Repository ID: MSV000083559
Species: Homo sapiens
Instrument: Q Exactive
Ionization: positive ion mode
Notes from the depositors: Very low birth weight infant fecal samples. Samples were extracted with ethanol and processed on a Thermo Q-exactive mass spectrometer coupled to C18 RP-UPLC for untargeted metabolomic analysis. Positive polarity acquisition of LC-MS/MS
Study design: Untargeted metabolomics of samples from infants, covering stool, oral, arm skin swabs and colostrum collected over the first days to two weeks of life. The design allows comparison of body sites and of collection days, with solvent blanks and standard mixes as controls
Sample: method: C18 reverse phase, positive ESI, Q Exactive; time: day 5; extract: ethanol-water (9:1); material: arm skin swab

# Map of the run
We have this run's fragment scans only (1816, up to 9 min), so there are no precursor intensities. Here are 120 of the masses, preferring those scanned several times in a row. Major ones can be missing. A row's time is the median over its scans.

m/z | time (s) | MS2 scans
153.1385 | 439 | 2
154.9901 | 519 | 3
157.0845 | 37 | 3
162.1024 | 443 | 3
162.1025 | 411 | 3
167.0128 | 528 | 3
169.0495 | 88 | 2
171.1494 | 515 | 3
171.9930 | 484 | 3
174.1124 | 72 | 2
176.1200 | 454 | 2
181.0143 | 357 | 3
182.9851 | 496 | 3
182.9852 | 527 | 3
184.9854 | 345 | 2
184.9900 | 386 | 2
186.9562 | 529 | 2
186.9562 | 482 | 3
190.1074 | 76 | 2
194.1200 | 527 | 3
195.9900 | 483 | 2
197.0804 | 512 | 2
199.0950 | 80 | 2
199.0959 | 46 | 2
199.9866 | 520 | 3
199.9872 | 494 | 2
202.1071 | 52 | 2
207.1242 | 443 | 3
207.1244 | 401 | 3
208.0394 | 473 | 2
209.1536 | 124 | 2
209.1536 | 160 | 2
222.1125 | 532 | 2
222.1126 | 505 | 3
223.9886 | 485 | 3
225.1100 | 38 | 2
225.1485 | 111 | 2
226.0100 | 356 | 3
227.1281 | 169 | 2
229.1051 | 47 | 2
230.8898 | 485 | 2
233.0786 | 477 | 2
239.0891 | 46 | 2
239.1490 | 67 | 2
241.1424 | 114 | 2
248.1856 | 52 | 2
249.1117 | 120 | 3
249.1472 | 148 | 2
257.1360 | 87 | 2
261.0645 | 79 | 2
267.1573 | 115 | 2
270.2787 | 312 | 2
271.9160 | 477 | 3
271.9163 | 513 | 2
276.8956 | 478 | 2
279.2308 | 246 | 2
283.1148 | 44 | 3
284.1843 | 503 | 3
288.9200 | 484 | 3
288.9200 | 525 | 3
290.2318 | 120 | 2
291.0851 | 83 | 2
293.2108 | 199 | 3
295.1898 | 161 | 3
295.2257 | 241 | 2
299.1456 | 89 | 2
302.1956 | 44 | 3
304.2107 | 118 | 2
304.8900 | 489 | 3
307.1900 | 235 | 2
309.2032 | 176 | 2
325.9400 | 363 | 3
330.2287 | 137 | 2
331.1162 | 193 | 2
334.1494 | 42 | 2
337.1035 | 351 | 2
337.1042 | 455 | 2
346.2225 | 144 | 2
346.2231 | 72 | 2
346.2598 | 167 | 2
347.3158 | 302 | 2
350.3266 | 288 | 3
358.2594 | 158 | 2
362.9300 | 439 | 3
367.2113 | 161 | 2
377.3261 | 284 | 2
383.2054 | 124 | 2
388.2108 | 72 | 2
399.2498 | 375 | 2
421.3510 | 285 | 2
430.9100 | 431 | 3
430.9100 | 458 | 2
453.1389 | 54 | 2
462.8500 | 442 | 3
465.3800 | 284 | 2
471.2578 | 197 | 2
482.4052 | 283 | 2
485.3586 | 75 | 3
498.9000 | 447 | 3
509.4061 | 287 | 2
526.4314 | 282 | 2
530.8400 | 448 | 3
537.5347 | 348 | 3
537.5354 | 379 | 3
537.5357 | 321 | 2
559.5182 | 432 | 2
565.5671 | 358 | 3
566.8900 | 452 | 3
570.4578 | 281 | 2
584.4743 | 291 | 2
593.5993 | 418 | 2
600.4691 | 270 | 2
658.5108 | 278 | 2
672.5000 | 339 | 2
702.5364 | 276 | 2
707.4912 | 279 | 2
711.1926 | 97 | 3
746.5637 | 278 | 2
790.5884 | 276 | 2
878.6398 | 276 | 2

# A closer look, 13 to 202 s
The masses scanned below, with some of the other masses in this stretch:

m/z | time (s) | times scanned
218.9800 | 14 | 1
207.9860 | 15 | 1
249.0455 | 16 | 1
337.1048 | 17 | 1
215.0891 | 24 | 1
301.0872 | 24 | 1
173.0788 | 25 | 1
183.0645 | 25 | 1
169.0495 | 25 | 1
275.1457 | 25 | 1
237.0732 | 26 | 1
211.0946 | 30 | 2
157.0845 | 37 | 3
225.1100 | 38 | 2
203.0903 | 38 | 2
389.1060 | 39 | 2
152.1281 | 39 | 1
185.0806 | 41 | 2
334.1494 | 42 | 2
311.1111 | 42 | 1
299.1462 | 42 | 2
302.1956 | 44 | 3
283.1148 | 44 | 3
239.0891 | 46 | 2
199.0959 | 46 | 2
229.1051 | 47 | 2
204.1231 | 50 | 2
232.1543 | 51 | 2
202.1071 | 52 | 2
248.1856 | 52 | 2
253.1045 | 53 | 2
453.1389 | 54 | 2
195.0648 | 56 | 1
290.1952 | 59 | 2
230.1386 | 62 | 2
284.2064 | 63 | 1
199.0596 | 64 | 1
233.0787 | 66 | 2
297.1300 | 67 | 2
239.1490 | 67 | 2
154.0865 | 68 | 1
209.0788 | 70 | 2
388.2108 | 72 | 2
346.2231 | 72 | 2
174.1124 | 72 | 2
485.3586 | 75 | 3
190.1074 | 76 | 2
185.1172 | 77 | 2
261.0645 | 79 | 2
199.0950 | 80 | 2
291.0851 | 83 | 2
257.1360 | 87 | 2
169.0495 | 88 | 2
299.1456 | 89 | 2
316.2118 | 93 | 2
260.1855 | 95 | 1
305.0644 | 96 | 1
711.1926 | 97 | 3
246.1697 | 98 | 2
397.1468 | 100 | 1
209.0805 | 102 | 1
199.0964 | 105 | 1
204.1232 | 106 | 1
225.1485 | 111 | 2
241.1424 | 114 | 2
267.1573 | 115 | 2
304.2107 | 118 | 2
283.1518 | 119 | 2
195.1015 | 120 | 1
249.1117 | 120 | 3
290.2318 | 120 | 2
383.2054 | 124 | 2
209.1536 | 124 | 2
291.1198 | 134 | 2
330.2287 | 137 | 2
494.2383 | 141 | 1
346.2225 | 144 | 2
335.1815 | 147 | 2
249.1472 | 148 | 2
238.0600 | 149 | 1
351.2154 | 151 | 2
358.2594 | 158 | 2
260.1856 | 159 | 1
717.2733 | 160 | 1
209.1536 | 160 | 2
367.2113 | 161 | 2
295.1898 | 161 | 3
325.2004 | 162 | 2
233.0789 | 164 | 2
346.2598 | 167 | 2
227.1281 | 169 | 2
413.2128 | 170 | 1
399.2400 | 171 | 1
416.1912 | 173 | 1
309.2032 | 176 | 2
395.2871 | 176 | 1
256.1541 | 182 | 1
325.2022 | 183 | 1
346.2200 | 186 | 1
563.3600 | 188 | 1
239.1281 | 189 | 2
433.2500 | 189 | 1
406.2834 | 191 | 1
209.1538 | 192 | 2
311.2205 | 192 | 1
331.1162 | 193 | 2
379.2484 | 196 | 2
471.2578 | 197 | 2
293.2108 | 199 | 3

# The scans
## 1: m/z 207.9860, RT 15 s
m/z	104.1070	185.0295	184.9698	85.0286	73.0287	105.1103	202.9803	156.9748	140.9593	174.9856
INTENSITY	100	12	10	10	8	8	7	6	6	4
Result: Likely inorganic or metal-containing ion. This scan alone may not settle the call.

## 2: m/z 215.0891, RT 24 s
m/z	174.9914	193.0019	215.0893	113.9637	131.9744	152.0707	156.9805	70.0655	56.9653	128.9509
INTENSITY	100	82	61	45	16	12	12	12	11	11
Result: By mass alone: 70.0655 C4H8N+.

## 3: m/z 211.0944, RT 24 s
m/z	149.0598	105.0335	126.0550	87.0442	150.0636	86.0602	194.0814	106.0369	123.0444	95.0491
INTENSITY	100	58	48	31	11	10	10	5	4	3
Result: The ion is C9H16NaO4+. This ion alone may not settle the call.

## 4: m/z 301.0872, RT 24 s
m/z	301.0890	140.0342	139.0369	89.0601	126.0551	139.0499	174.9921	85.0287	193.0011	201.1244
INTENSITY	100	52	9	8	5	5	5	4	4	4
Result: Best ion formula, uncertain: C11H18NaO8+. This scan alone may not settle the call.

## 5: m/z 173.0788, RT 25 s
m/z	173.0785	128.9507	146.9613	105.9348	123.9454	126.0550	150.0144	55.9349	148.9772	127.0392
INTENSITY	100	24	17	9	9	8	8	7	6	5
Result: Best ion formula, uncertain: C6H14NaO4+. This scan alone may not settle the call.

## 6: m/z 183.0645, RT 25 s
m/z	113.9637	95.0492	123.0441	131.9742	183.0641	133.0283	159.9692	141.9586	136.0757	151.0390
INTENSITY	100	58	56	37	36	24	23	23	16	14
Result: The ion is C9H11O4+. This scan alone may not settle the call.

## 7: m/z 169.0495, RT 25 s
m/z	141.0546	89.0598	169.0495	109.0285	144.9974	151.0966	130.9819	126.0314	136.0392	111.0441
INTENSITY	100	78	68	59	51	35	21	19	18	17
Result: Ion C8H9O4+, likely [M+H]+ of C8H8O4; structure open.

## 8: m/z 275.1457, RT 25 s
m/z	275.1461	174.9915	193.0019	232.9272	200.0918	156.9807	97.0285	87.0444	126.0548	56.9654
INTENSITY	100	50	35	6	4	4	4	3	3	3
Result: Best ion formula, uncertain: C11H24NaO6+. This ion alone may not settle the call.

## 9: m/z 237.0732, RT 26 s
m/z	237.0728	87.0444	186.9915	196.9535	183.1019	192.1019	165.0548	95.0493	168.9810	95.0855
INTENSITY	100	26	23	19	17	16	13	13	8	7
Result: Best ion formula, uncertain: C10H14NaO5+. This ion alone may not settle the call.

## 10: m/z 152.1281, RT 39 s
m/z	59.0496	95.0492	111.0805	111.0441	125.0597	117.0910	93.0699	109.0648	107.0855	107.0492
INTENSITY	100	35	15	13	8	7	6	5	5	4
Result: [M+NH4]+ of C6H14O3; best candidate, uncertain: 2-(2-Ethoxyethoxy)ethanol, CCOCCOCCO.
Structure candidates for C6H14O3 [M+NH4]+, most likely first: 52% 2-(2-Ethoxyethoxy)ethanol, CCOCCOCCO | 48% none of these
Fragment ions: 59.0496: C3H7O+ | 117.0910: C6H13O2+ loss of H2O + NH3

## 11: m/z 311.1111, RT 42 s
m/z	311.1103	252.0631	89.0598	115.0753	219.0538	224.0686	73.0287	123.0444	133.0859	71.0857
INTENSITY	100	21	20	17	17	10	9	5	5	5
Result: Formula candidates: C9H20N4O6P+ 0.13. By mass alone: 123.0444 C7H7O2+, 89.0598 C4H9O2+, 73.0287 C3H5O2+, 71.0857 C5H11+.

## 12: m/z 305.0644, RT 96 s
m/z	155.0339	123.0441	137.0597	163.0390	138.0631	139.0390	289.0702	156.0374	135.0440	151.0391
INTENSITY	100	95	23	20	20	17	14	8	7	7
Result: Formula candidates: C15H13O7+ 0.84; C9H14N4O6P+ 0.13. The first would be C15H12O7 as [M+H]+. Assuming C15H13O7+: fragment formulas: 163.0390 C9H7O3+, 155.0339 C7H7O4+, 151.0391 C8H7O3+, 139.0390 C7H7O3+, 137.0597 C8H9O2+, 135.0440 C8H7O2+, 123.0441 C7H7O2+.

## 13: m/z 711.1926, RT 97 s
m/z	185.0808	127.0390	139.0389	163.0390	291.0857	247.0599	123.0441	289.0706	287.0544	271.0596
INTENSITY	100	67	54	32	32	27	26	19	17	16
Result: Ion C35H35O16+, likely [M+H]+ of C35H34O16; structure open.
Structure candidates for C35H34O16 [M+H]+, most likely first: 16% Oc1cc(O)c2c(c1)OC(c1ccc(O)c(O)c1)C(OC1OCC(O)C(O)C1O)C2c1c(O)cc(O)c2c1OC(c1ccc(O)c(O)c1)C(O)C2 (in silico) | 6% Oc1cc(O)c2c(c1)OC(c1ccc(O)c(O)c1)C(O)C2c1c(OC2OCC(O)C(O)C2O)cc(O)c2c1OC(c1ccc(O)c(O)c1)C(O)C2 | 78% none of these
Fragment ions: 123.0441: C7H7O2+ | 127.0390: C6H7O3+ | 139.0389: C7H7O3+ | 163.0390: C9H7O3+ | 185.0808: C9H13O4+ | 247.0599: C13H11O5+ | 271.0596: C15H11O5+ | 287.0544: C15H11O6+ | 289.0706: C15H13O6+ | 291.0857: C15H15O6+

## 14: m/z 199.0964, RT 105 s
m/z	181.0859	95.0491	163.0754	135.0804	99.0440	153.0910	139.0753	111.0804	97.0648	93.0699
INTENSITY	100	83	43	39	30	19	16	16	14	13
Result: The ion is C10H15O4+.
Fragment ions: 93.0699: C7H9+ | 95.0491: C6H7O+ | 97.0648: C6H9O+ | 99.0440: C5H7O2+ | 111.0804: C7H11O+ loss of C3H4O3 | 135.0804: C9H11O+ loss of CH2O2 + H2O | 139.0753: C8H11O2+ loss of C2H4O2 | 153.0910: C9H13O2+ loss of CH2O2 | 163.0754: C10H11O2+ loss of 2 H2O | 181.0859: C10H13O3+ loss of H2O

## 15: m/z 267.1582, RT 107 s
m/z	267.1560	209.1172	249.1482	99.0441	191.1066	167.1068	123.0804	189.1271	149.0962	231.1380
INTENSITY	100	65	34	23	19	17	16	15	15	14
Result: The ion is C15H23O4+.
Fragment ions: 99.0441: C5H7O2+ | 123.0804: C8H11O+ | 149.0962: C10H13O+ | 167.1068: C10H15O2+ | 189.1271: C13H17O+ loss of C2H6O3 | 191.1066: C12H15O2+ loss of C3H8O2 | 209.1172: C12H17O3+ loss of C3H6O | 231.1380: C15H19O2+ loss of 2 H2O | 249.1482: C15H21O3+ loss of H2O | 267.1560: precursor

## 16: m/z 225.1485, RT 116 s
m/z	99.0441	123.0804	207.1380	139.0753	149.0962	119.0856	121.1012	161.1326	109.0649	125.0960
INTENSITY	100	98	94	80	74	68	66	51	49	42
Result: The ion is C13H21O3+.
Fragment ions: 99.0441: C5H7O2+ | 109.0649: C7H9O+ | 119.0856: C9H11+ | 121.1012: C9H13+ | 123.0804: C8H11O+ | 125.0960: C8H13O+ | 139.0753: C8H11O2+ loss of C5H10O | 149.0962: C10H13O+ loss of C3H8O2 | 161.1326: C12H17+ loss of CH2O2 + H2O | 207.1380: C13H19O2+ loss of H2O

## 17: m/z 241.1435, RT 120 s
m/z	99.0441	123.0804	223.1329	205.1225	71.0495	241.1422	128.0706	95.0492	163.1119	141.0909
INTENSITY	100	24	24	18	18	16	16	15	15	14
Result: The ion is C13H21O4+.
Structure candidates for C13H20O4 [M+H]+, most likely first: 10% tridecane-2,5,8,11-tetrone, CCC(=O)CCC(=O)CCC(=O)CCC(C)=O | 6% tridecane-2,5,8,12-tetrone, CC(=O)CCCC(=O)CCC(=O)CCC(C)=O | 6% tridecane-2,5,9,12-tetrone, CC(=O)CCC(=O)CCCC(=O)CCC(C)=O | 78% none of these
Fragment ions: 71.0495: C4H7O+ | 95.0492: C6H7O+ | 99.0441: C5H7O2+ | 123.0804: C8H11O+ | 141.0909: C8H13O2+ | 163.1119: C11H15O+ loss of C2H6O3 | 205.1225: C13H17O2+ loss of 2 H2O | 223.1329: C13H19O3+ loss of H2O | 241.1422: precursor

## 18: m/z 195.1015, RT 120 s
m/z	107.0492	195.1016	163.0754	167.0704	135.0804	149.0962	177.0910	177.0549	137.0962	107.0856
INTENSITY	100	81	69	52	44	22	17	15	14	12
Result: The ion is C11H15O3+.
Fragment ions: 107.0492: C7H7O+ loss of C4H8O2 | 107.0856: C8H11+ loss of C3H4O3 | 135.0804: C9H11O+ loss of C2H4O2 | 137.0962: C9H13O+ loss of C2H2O2 | 149.0962: C10H13O+ loss of CH2O2 | 163.0754: C10H11O2+ loss of CH4O | 167.0704: C9H11O3+ loss of C2H4 | 177.0910: C11H13O2+ loss of H2O | 195.1016: precursor

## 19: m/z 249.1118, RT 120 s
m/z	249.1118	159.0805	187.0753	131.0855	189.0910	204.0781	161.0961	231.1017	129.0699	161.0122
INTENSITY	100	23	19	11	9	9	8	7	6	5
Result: The ion is C14H17O4+.
Fragment ions: 129.0699: C10H9+ | 131.0855: C10H11+ | 159.0805: C11H11O+ loss of C3H6O3 | 161.0961: C11H13O+ loss of C3H4O3 | 187.0753: C12H11O2+ loss of C2H6O2 | 189.0910: C12H13O2+ loss of C2H4O2 | 204.0781: C12H12O3+• | 231.1017: C14H15O3+ loss of H2O | 249.1118: precursor

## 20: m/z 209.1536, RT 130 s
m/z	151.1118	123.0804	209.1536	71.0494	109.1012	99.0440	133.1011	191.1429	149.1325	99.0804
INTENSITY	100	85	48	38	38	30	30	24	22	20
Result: The ion is C13H21O2+.
Fragment ions: 71.0494: C4H7O+ | 99.0440: C5H7O2+ | 99.0804: C6H11O+ | 109.1012: C8H13+ | 123.0804: C8H11O+ loss of C5H10O | 133.1011: C10H13+ loss of C3H8O2 | 149.1325: C11H17+ loss of C2H4O2 | 151.1118: C10H15O+ loss of C3H6O | 191.1429: C13H19O+ loss of H2O | 209.1536: precursor

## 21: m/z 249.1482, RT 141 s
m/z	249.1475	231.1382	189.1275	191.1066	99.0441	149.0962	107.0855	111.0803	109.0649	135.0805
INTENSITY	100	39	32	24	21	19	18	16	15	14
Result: The ion is C15H21O3+.
Fragment ions: 99.0441: C5H7O2+ | 107.0855: C8H11+ | 109.0649: C7H9O+ | 111.0803: C7H11O+ | 135.0805: C9H11O+ | 149.0962: C10H13O+ | 189.1275: C13H17O+ loss of C2H4O2 | 191.1066: C12H15O2+ loss of C3H6O | 231.1382: C15H19O2+ loss of H2O | 249.1475: precursor

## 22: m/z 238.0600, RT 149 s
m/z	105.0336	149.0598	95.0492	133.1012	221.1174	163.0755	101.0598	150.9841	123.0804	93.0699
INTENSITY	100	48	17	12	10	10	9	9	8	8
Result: Unassigned.

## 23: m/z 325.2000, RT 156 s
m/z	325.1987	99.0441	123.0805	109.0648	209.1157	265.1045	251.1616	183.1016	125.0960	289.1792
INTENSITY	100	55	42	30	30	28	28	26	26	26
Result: The ion is C18H29O5+.
Fragment ions: 99.0441: C5H7O2+ | 109.0648: C7H9O+ | 123.0805: C8H11O+ | 125.0960: C8H13O+ | 183.1016: C10H15O3+ | 289.1792: C18H25O3+ loss of 2 H2O | 325.1987: precursor

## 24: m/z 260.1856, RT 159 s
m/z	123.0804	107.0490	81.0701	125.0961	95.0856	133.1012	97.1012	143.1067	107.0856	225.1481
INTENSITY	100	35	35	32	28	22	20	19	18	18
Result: Ion C13H26NO4+, likely [M+NH4]+ of C13H22O4; structure open.
Fragment ions: 81.0701: C6H9+ | 95.0856: C7H11+ | 97.1012: C7H13+ | 107.0490: C7H7O+ | 107.0856: C8H11+ | 123.0804: C8H11O+ | 125.0961: C8H13O+ | 133.1012: C10H13+ | 143.1067: C8H15O2+ | 225.1481: C13H21O3+ loss of H2O + NH3

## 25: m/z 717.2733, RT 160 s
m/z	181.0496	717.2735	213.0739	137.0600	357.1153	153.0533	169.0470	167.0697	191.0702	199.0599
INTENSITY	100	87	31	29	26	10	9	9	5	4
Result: Best ion formula, uncertain: C34H46NaO15+. This ion alone may not settle the call.
Fragment ions: 137.0600: C8H9O2+ | 167.0697: C9H11O3+ | 169.0470: C6H10NaO4+ | 181.0496: C9H9O4+ | 191.0702: C11H11O3+ | 199.0599: C9H11O5+ | 213.0739: C8H14NaO5+ | 357.1153: C14H22NaO9+ | 717.2735: precursor

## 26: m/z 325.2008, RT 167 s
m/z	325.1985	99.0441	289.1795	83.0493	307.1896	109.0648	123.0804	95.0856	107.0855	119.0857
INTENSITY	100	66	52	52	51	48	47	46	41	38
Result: The ion is C18H29O5+.
Fragment ions: 83.0493: C5H7O+ | 95.0856: C7H11+ | 99.0441: C5H7O2+ | 107.0855: C8H11+ | 109.0648: C7H9O+ | 119.0857: C9H11+ | 123.0804: C8H11O+ | 289.1795: C18H25O3+ loss of 2 H2O | 307.1896: C18H27O4+ loss of H2O | 325.1985: precursor

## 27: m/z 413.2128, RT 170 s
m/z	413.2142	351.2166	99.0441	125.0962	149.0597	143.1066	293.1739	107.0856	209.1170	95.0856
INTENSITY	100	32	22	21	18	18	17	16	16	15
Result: Ion C19H34NaO8+, likely [M+Na]+ of C19H34O8; structure open. This scan alone may not settle the call.
Fragment ions: 95.0856: C7H11+ | 99.0441: C5H7O2+ | 107.0856: C8H11+ | 125.0962: C8H13O+ | 143.1066: C8H15O2+ | 149.0597: C9H9O2+ | 209.1170: C12H17O3+ | 413.2142: precursor

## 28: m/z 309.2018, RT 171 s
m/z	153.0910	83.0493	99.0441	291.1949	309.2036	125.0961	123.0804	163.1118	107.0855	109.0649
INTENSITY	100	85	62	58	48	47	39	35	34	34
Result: Formula candidates: C13H29N2O6+ 0.42. By mass alone: 107.0855 C8H11+.

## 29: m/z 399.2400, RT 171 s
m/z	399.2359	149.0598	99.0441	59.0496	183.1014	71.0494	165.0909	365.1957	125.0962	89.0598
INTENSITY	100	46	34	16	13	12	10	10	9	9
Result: Best ion formula, uncertain: C21H35O7+.
Structure candidates for C21H34O7 [M+H]+, most likely first: 46% CCCCOCCOCCOCCOCCOCCOC(=O)c1ccccc1 | 54% none of these
Fragment ions: 59.0496: C3H7O+ | 71.0494: C4H7O+ | 89.0598: C4H9O2+ | 99.0441: C5H7O2+ | 125.0962: C8H13O+ | 149.0598: C9H9O2+ | 165.0909: C10H13O2+ | 183.1014: C10H15O3+ | 365.1957: C20H29O6+ | 399.2359: precursor

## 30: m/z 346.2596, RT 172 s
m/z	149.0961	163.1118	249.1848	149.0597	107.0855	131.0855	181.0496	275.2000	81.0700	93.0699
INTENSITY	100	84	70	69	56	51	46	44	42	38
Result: Ion C18H36NO5+, likely [M+NH4]+ of C18H32O5; structure open.
Fragment ions: 81.0700: C6H9+ | 93.0699: C7H9+ | 107.0855: C8H11+ | 131.0855: C10H11+ | 149.0597: C9H9O2+ | 149.0961: C10H13O+ | 163.1118: C11H15O+ | 249.1848: C16H25O2+ | 275.2000: C18H27O2+

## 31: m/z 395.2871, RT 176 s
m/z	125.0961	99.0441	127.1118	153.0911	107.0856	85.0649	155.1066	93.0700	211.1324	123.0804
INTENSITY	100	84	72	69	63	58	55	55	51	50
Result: By mass alone: 107.0856 C8H11+, 93.0700 C7H9+.

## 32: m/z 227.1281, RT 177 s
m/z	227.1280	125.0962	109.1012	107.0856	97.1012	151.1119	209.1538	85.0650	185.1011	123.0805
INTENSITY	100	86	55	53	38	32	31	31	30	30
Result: The ion is C12H19O4+. May be an in-source fragment.
Fragment ions: 85.0650: C5H9O+ | 97.1012: C7H13+ | 107.0856: C8H11+ | 109.1012: C8H13+ | 123.0805: C8H11O+ | 125.0962: C8H13O+ | 151.1119: C10H15O+ loss of C2H4O3 | 227.1280: precursor

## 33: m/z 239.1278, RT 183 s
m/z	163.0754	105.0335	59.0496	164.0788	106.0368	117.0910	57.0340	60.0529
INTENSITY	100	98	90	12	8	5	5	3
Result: Ion C13H19O4+, likely [M+H]+ of C13H18O4; structure open. Likely class: Benzene and substituted derivatives.
Structure candidates for C13H18O4 [M+H]+, most likely first: 5% 1-(1-hydroxypropan-2-yloxy)propan-2-yl benzoate, CC(CO)OCC(C)OC(=O)c1ccccc1 | 4% 3-(3-hydroxypropoxy)propyl benzoate, O=C(OCCCOCCCO)c1ccccc1 | 3% 1-(2-hydroxypropoxy)propan-2-yl benzoate, CC(O)COCC(C)OC(=O)c1ccccc1 | 88% none of these
Fragment ions: 57.0340: C3H5O+ | 59.0496: C3H7O+ | 105.0335: C7H5O+ | 117.0910: C6H13O2+ | 163.0754: C10H11O2+ loss of C3H8O2

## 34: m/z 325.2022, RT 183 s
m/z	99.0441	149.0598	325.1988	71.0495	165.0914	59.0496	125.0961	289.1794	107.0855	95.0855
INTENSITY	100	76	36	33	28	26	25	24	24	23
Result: The ion is C18H29O5+.
Fragment ions: 59.0496: C3H7O+ | 71.0495: C4H7O+ | 95.0855: C7H11+ | 99.0441: C5H7O2+ | 107.0855: C8H11+ | 125.0961: C8H13O+ | 149.0598: C9H9O2+ | 165.0914: C10H13O2+ | 289.1794: C18H25O3+ loss of 2 H2O | 325.1988: precursor

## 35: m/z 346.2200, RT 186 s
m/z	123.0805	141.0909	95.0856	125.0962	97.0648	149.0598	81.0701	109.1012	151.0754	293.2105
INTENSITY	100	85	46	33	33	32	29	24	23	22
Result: Ion C17H32NO6+, likely [M+NH4]+ of C17H28O6; structure open.
Fragment ions: 81.0701: C6H9+ | 95.0856: C7H11+ | 97.0648: C6H9O+ | 109.1012: C8H13+ | 123.0805: C8H11O+ | 125.0962: C8H13O+ | 141.0909: C8H13O2+ | 149.0598: C9H9O2+ | 151.0754: C9H11O2+

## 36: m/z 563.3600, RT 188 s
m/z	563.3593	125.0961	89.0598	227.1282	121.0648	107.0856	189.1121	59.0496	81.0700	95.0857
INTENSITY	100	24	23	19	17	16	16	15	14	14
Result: Formula candidates: C32H51O8+ 0.21. By mass alone: 107.0856 C8H11+, 95.0857 C7H11+, 89.0598 C4H9O2+, 81.0700 C6H9+, 59.0496 C3H7O+.

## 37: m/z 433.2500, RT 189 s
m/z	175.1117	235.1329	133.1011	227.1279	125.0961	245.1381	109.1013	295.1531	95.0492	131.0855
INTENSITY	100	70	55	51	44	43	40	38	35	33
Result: By mass alone: 133.1011 C10H13+, 131.0855 C10H11+, 109.1013 C8H13+.

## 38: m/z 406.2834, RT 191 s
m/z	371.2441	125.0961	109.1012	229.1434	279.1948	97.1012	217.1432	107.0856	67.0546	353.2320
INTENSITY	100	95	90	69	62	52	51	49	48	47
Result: By mass alone: 109.1012 C8H13+, 107.0856 C8H11+, 97.1012 C7H13+, 67.0546 C5H7+.

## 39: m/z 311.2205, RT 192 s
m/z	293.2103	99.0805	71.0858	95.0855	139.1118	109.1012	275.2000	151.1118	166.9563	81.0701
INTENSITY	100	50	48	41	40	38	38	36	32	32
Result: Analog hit: FA 18:2;O | [M+H]+ | delta +13.9793 | +O -H2. Ion C18H31O4+, neutral C18H30O4. The link is tentative.
Fragment ions: 71.0858: C5H11+ | 81.0701: C6H9+ | 95.0855: C7H11+ | 99.0805: C6H11O+ | 109.1012: C8H13+ | 151.1118: C10H15O+ | 275.2000: C18H27O2+ loss of 2 H2O | 293.2103: C18H29O3+ loss of H2O

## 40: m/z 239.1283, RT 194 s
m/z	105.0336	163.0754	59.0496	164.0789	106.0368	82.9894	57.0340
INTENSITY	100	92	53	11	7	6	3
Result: Ion C13H19O4+, likely [M+H]+ of C13H18O4; structure open. Likely class: Benzene and substituted derivatives.
Structure candidates for C13H18O4 [M+H]+, most likely first: 10% 1-(2-hydroxypropoxy)propan-2-yl benzoate, CC(O)COCC(C)OC(=O)c1ccccc1 | 90% none of these
Fragment ions: 59.0496: C3H7O+ | 105.0336: C7H5O+ | 163.0754: C10H11O2+ loss of C3H8O2

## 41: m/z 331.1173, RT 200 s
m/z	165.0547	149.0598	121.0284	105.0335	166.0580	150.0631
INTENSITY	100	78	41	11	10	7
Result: Ion C18H19O6+, likely [M+H]+ of C18H18O6; structure open. Likely class: Benzene and substituted derivatives.
Structure candidates for C18H18O6 [M+H]+, most likely first: 15% O=C(OCCOCCOC(=O)c1ccc(O)cc1)c1ccccc1 (in silico) | 3% O=C(OCCOCCOC(=O)c1ccccc1O)c1ccccc1 (in silico) | 82% none of these
Fragment ions: 105.0335: C7H5O+ | 121.0284: C7H5O2+ | 149.0598: C9H9O2+ | 165.0547: C9H9O3+

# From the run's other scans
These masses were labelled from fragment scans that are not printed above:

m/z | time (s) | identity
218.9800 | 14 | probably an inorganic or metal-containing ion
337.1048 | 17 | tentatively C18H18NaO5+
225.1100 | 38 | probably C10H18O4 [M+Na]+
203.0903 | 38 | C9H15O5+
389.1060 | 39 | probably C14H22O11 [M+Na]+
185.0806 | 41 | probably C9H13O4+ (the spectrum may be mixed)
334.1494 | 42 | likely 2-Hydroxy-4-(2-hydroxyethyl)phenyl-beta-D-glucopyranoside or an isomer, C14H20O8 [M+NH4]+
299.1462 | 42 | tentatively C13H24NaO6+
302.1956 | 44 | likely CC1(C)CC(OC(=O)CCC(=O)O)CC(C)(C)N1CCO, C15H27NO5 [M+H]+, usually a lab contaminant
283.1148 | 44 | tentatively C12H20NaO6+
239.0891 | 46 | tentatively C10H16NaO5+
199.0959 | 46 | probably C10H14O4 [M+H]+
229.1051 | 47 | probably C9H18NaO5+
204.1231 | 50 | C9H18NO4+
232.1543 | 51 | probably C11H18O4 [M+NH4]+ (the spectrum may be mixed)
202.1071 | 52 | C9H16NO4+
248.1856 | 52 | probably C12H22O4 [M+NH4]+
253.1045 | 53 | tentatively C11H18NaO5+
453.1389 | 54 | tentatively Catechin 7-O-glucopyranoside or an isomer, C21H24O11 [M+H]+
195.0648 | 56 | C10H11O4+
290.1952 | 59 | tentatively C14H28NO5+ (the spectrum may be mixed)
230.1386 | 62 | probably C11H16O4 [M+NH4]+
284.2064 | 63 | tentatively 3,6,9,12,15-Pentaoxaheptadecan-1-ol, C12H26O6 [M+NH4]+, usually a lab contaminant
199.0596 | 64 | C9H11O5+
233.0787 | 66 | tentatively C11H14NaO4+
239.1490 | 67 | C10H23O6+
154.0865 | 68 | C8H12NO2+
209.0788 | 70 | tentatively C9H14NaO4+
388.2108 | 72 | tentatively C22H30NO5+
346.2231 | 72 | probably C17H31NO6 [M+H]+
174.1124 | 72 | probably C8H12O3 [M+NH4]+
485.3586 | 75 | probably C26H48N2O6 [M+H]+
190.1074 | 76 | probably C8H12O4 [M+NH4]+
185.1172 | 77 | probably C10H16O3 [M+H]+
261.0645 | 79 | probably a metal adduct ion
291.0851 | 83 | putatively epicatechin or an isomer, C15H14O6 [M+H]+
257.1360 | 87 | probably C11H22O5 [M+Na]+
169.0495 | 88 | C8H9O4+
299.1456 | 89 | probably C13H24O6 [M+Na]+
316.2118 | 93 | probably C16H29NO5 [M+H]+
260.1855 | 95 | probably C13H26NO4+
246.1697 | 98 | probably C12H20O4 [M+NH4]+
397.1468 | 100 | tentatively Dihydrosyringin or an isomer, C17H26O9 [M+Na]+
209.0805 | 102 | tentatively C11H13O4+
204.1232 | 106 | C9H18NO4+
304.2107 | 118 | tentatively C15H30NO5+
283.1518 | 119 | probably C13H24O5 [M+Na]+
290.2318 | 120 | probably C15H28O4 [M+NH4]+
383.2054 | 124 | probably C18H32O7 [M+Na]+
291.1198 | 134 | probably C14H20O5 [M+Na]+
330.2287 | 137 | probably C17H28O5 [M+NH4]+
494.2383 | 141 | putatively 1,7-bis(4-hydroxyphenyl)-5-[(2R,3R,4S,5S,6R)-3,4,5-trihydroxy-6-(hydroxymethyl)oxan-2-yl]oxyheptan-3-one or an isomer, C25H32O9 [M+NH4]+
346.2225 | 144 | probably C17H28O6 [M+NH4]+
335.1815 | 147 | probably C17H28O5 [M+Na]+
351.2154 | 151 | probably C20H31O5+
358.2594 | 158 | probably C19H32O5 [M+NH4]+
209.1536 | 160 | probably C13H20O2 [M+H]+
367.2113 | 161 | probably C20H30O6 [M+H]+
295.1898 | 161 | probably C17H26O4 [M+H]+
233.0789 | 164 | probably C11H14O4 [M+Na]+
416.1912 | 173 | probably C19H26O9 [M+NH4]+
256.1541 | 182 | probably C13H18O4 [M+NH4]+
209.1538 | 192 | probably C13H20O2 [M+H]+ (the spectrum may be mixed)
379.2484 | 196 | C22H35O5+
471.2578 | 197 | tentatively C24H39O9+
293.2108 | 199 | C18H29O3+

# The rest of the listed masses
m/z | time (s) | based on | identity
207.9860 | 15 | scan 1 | probably an inorganic or metal-containing ion
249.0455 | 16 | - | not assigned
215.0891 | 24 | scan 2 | not assigned
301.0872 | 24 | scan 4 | tentatively C11H18NaO8+
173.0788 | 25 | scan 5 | tentatively C6H14NaO4+
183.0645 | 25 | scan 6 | probably C9H11O4+
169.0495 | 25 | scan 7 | probably C8H8O4 [M+H]+
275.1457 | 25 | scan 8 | tentatively C11H24NaO6+
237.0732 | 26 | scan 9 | tentatively C10H14NaO5+
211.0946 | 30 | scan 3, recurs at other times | probably C9H16NaO4+ (perhaps background, or a peak's tail)
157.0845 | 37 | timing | probably [M+Na]+ of the molecule that gives 152.1281 (tentatively 2-(2-Ethoxyethoxy)ethanol), usually a lab contaminant
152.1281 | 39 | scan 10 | tentatively 2-(2-Ethoxyethoxy)ethanol, C6H14O3 [M+NH4]+, usually a lab contaminant
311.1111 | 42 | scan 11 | not assigned
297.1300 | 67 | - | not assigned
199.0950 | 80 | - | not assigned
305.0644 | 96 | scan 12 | not assigned
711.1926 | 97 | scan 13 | probably C35H34O16 [M+H]+
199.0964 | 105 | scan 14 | C10H15O4+
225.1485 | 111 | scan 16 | C13H21O3+
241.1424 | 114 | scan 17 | C13H21O4+
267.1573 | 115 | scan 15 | C15H23O4+
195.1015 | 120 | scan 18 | C11H15O3+
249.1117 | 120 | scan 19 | C14H17O4+
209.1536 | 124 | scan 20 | C13H21O2+
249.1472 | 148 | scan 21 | C15H21O3+
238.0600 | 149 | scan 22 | not assigned
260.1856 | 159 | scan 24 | probably C13H22O4 [M+NH4]+
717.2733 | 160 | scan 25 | tentatively C34H46NaO15+
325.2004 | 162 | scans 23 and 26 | C18H29O5+
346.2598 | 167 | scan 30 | probably C18H32O5 [M+NH4]+
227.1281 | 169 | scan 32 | C12H19O4+
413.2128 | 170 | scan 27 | probably C19H34O8 [M+Na]+
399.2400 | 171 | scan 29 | tentatively C21H35O7+
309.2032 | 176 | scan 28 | not assigned
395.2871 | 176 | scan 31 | not assigned
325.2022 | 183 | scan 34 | C18H29O5+
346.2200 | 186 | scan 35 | probably C17H28O6 [M+NH4]+
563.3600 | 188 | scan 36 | not assigned
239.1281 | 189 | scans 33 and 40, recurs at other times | probably C13H18O4 [M+H]+ (perhaps background, or a peak's tail)
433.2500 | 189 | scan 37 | not assigned
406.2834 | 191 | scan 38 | not assigned
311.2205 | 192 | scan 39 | probably C18H30O4 [M+H]+
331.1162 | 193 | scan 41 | probably C18H18O6 [M+H]+

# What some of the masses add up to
- At 39 s, 2 masses probably come from one molecule, tentatively 2-(2-Ethoxyethoxy)ethanol (C6H14O3), usually a lab contaminant: 152.1281 [M+NH4]+ and 157.0845 [M+Na]+.